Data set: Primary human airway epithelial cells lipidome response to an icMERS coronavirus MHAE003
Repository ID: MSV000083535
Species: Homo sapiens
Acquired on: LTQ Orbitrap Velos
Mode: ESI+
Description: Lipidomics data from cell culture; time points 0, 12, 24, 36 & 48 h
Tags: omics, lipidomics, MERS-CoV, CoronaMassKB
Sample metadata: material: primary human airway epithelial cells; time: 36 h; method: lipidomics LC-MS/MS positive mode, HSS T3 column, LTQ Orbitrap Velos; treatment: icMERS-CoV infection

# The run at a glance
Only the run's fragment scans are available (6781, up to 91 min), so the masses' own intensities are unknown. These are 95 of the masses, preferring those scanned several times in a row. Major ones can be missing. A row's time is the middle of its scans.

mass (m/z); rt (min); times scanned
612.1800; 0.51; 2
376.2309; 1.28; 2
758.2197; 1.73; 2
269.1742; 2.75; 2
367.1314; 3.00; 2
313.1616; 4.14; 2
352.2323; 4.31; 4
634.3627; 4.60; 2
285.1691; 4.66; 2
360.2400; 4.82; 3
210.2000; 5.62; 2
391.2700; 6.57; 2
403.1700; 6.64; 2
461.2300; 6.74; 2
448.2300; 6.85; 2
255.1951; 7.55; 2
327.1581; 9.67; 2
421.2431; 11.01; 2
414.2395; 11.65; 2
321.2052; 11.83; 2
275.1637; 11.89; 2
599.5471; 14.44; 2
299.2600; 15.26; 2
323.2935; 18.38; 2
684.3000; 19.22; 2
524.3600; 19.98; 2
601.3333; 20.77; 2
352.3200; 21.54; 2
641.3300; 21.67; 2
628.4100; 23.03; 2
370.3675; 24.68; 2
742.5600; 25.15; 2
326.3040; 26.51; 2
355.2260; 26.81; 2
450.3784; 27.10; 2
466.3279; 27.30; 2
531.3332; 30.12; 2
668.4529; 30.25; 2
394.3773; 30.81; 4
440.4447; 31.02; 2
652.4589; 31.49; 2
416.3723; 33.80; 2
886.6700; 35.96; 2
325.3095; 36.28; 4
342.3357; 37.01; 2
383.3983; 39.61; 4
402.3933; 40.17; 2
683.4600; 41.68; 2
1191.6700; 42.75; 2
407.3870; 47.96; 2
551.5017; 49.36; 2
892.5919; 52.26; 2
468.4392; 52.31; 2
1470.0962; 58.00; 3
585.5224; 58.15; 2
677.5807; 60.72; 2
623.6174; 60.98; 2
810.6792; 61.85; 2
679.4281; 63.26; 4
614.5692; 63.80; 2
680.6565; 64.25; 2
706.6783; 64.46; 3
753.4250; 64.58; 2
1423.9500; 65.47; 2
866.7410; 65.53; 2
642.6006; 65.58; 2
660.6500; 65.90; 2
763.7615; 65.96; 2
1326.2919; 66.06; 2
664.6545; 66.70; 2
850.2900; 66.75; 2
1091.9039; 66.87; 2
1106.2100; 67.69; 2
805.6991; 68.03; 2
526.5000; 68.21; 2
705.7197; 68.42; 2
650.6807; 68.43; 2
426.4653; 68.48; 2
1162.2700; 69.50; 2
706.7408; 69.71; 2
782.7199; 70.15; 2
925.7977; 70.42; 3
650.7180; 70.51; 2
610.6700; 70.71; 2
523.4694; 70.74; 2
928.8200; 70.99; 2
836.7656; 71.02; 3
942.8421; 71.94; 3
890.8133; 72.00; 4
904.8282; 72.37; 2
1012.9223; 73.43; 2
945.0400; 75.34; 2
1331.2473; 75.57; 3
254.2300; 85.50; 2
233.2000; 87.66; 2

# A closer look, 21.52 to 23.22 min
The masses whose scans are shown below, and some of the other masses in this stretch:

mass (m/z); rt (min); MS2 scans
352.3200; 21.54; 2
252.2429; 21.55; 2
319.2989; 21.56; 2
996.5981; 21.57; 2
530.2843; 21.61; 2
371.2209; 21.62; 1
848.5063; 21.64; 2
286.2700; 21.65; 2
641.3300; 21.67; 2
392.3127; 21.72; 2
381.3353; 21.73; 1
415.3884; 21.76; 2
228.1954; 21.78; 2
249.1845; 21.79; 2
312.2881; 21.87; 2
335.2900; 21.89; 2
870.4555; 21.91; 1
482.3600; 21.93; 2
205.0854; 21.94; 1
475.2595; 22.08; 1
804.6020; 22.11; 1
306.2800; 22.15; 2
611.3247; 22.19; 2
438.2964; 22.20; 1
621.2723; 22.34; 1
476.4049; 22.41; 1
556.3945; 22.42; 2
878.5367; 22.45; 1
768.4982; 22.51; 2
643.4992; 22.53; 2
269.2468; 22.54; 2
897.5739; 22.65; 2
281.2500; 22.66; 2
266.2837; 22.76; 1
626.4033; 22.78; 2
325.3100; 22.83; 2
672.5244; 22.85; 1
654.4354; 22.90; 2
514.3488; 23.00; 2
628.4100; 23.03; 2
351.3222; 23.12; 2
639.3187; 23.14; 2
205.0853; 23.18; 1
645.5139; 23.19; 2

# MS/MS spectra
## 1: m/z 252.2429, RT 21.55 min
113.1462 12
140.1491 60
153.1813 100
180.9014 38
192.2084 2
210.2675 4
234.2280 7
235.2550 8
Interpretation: Ion formula C15H30N3+; adduct and structure open. This scan alone may not settle the call. Much of the strong signal is not assigned to this ion.

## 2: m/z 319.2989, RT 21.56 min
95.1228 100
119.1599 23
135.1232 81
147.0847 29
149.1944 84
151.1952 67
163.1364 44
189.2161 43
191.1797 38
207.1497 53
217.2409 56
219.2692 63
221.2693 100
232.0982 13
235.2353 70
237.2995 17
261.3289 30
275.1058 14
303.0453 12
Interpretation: Ion formula C22H39O+; adduct and structure open. This scan alone may not settle the call. Much of the strong signal is not assigned to this ion.

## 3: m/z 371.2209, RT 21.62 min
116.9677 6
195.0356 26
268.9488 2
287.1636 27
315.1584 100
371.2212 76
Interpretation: Ion formula probably C23H31O4+. (p = 0.57).
Peak formulas, by exact mass:
- 287.1636 C18H23O3+ loss of C5H8O
- 315.1584 C19H23O4+ loss of C4H8
- 371.2212 C23H31O4+ precursor

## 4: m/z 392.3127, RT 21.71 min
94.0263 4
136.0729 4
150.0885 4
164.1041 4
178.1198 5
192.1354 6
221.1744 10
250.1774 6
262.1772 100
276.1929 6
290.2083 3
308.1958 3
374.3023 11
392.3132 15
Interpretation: Losses from the precursor: H2O to 374.3023. Formula candidates: C22H43NNaO3+ 0.11. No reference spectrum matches.

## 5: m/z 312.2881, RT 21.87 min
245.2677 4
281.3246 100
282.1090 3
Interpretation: Ion formula probably C19H38NO2+. Much of the strong signal is not assigned to this ion.

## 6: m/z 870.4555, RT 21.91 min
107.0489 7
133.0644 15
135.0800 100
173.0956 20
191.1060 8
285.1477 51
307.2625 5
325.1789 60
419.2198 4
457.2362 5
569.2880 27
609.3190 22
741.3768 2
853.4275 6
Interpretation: C54H64NO9+; most likely C54H60O9 as [M+NH4]+. No structure assigned. (p = 0.82). Class: Benzene and substituted derivatives.
Chance of each structure for C54H60O9 [M+NH4]+:
- CC1(C)c2ccc(cc2)OCC(O)COc2ccc(cc2)C(C)(C)c2ccc(cc2)OCC(O)COc2ccc(cc2)C(C)(C)c2ccc(cc2)OCC(O)COc2ccc1cc2: 0.16
- CC(C)(c1ccc(O)cc1)c1ccc(OCC(O)COc2ccc(C(C)(C)c3ccc(OCC(O)COc4ccc(C(C)(C)c5ccc(OCC6CO6)cc5)cc4)cc3)cc2)cc1 (in silico): 0.06
- C=C(C)c1ccccc1OCC(O)COc1ccc(C(C)(C)c2ccc(OCC(O)COc3ccc(C(C)(C)c4ccc(OCC(O)COc5ccccc5)cc4)cc3)cc2)cc1 (in silico): 0.03
- something else: 0.75
Peak formulas, by exact mass:
- 107.0489 C7H7O+
- 133.0644 C9H9O+
- 135.0800 C9H11O+
- 173.0956 C12H13O+
- 191.1060 C12H15O2+
- 285.1477 C18H21O3+
- 307.2625 C20H35O2+
- 325.1789 C21H25O3+
- 419.2198 C27H31O4+
- 457.2362 C30H33O4+
- 569.2880 C36H41O6+
- 609.3190 C39H45O6+
- 853.4275 C54H61O9+ loss of NH3

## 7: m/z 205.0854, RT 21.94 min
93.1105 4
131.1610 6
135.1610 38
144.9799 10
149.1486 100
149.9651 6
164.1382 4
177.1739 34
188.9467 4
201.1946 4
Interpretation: Ion formula C12H13O3+; adduct and structure open. This scan alone may not settle the call. Much of the strong signal is not assigned to this ion.

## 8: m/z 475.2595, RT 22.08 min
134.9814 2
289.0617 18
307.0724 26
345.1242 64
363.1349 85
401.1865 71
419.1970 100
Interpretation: Losses from the precursor: C4H8 to 419.1970. Formula candidates: C27H40O5P+ 0.45; C26H39N2O4S+ 0.10; C29H35N2O4+ 0.09. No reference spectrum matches.

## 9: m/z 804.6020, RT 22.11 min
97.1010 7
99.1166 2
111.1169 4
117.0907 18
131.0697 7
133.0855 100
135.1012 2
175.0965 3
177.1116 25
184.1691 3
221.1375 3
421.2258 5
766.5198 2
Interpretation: Tentatively CCCCCCCCCCCCCCOCCOCCOCCOCCOCCOCCOCCOCCOCCOCCOCCOCCOCCO or a related isomer (C40H82O14, [M+NH4]+). (p = 0.50). Class: Organooxygen compounds.
Peak formulas, by exact mass:
- 97.1010 C7H13+
- 111.1169 C8H15+
- 117.0907 C6H13O2+
- 131.0697 C6H11O3+
- 133.0855 C6H13O3+
- 177.1116 C8H17O4+

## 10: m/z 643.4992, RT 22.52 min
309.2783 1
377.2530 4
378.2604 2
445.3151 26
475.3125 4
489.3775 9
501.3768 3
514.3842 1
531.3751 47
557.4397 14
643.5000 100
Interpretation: Reads as inorganic or metal-containing ion. This scan alone may not settle the call. (p = 0.68)

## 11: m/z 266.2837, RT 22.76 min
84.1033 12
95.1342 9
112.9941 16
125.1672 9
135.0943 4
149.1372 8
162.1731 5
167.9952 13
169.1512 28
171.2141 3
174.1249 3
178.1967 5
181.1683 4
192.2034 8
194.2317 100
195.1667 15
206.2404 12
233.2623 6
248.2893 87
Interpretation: Ion formula probably C18H36N+. Much of the strong signal is not assigned to this ion.

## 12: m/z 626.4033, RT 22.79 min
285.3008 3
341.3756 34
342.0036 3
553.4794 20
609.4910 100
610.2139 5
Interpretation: Ion formula C37H56NO7+; adduct and structure open. This scan alone may not settle the call. Much of the strong signal is not assigned to this ion.

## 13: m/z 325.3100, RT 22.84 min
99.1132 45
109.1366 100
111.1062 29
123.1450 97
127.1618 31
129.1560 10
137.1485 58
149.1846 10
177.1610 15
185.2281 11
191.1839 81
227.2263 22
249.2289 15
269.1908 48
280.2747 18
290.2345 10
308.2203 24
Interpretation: Ion formula C21H41O2+; adduct and structure open. This scan alone may not settle the call. Much of the strong signal is not assigned to this ion.

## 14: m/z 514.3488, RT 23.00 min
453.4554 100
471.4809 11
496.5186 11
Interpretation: Ion formula probably C24H53NO8P+. This scan alone may not settle the call. Much of the strong signal is not assigned to this ion.

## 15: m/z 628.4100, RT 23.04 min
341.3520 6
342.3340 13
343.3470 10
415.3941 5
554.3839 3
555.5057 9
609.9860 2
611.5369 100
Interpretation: Ion formula probably C37H56NO7+. What was isolated is the M+2 isotope of that ion.

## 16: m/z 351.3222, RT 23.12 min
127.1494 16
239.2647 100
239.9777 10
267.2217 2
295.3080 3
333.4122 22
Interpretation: Ion formula probably C19H39N6+. This scan alone may not settle the call. Much of the strong signal is not assigned to this ion.

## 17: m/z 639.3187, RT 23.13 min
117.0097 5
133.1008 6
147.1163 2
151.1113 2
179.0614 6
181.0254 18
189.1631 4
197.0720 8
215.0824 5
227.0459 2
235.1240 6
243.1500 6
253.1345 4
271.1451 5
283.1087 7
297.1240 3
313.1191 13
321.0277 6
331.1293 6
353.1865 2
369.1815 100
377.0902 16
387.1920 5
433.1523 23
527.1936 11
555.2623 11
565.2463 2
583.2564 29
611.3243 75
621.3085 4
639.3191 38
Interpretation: Losses from the precursor: CO to 611.3243, C4H8 to 583.2564. Fragments with one fitting formula: 133.1008 C10H13+. Formula candidates: C33H53O8P2+ 0.42. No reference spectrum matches.

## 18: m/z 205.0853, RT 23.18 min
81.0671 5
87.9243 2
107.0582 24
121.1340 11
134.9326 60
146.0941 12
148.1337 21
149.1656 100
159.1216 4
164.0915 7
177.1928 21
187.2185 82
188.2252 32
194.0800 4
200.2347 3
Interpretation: Ion formula probably C12H13O3+. This scan alone may not settle the call. Much of the strong signal is not assigned to this ion.

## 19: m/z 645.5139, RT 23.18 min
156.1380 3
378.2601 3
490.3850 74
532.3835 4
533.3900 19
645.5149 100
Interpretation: Reads as inorganic or metal-containing ion. This scan alone may not settle the call. (p = 0.75)

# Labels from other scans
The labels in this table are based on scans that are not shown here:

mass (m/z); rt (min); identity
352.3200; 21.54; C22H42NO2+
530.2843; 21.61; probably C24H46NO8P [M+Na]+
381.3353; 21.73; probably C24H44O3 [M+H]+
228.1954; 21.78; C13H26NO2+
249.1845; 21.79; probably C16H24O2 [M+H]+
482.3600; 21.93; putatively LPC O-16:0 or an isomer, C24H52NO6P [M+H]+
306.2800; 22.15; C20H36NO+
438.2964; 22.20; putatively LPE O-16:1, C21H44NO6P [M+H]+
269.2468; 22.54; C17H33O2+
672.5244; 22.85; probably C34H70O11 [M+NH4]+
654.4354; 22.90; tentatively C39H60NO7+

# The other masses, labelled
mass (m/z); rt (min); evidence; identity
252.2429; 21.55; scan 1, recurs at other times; probably C15H30N3+ (the spectrum may be mixed) (perhaps background, or a peak's tail)
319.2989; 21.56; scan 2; probably C22H39O+ (the spectrum may be mixed)
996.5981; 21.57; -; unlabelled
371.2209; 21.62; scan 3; tentatively C23H31O4+
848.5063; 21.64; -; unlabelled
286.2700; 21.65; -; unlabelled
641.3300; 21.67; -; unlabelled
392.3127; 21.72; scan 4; unlabelled
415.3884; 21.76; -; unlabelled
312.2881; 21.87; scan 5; tentatively C19H38NO2+ (the spectrum may be mixed)
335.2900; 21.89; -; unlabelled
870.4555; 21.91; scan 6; probably C54H60O9 [M+NH4]+
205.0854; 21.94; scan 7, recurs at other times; probably C12H13O3+ (the spectrum may be mixed) (perhaps background, or a peak's tail)
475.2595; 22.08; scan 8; unlabelled
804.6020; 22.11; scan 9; tentatively CCCCCCCCCCCCCCOCCOCCOCCOCCOCCOCCOCCOCCOCCOCCOCCOCCOCCO or an isomer, C40H82O14 [M+NH4]+, usually a lab contaminant
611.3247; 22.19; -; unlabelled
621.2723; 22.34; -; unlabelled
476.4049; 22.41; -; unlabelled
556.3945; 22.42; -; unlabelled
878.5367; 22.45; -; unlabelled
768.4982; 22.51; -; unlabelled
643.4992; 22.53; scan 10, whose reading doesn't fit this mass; unlabelled
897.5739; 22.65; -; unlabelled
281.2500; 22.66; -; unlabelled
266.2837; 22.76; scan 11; tentatively C18H36N+ (the spectrum may be mixed)
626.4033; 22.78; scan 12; probably C37H56NO7+ (the spectrum may be mixed)
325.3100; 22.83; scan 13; probably C21H41O2+ (the spectrum may be mixed)
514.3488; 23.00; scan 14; tentatively C24H53NO8P+ (the spectrum may be mixed)
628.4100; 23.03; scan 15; perhaps an isotope peak of C37H56NO7+
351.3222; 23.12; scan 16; tentatively C19H39N6+ (the spectrum may be mixed)
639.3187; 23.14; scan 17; unlabelled
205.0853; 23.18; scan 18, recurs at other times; tentatively C12H13O3+ (the spectrum may be mixed) (perhaps background, or a peak's tail)
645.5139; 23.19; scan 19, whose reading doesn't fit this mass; unlabelled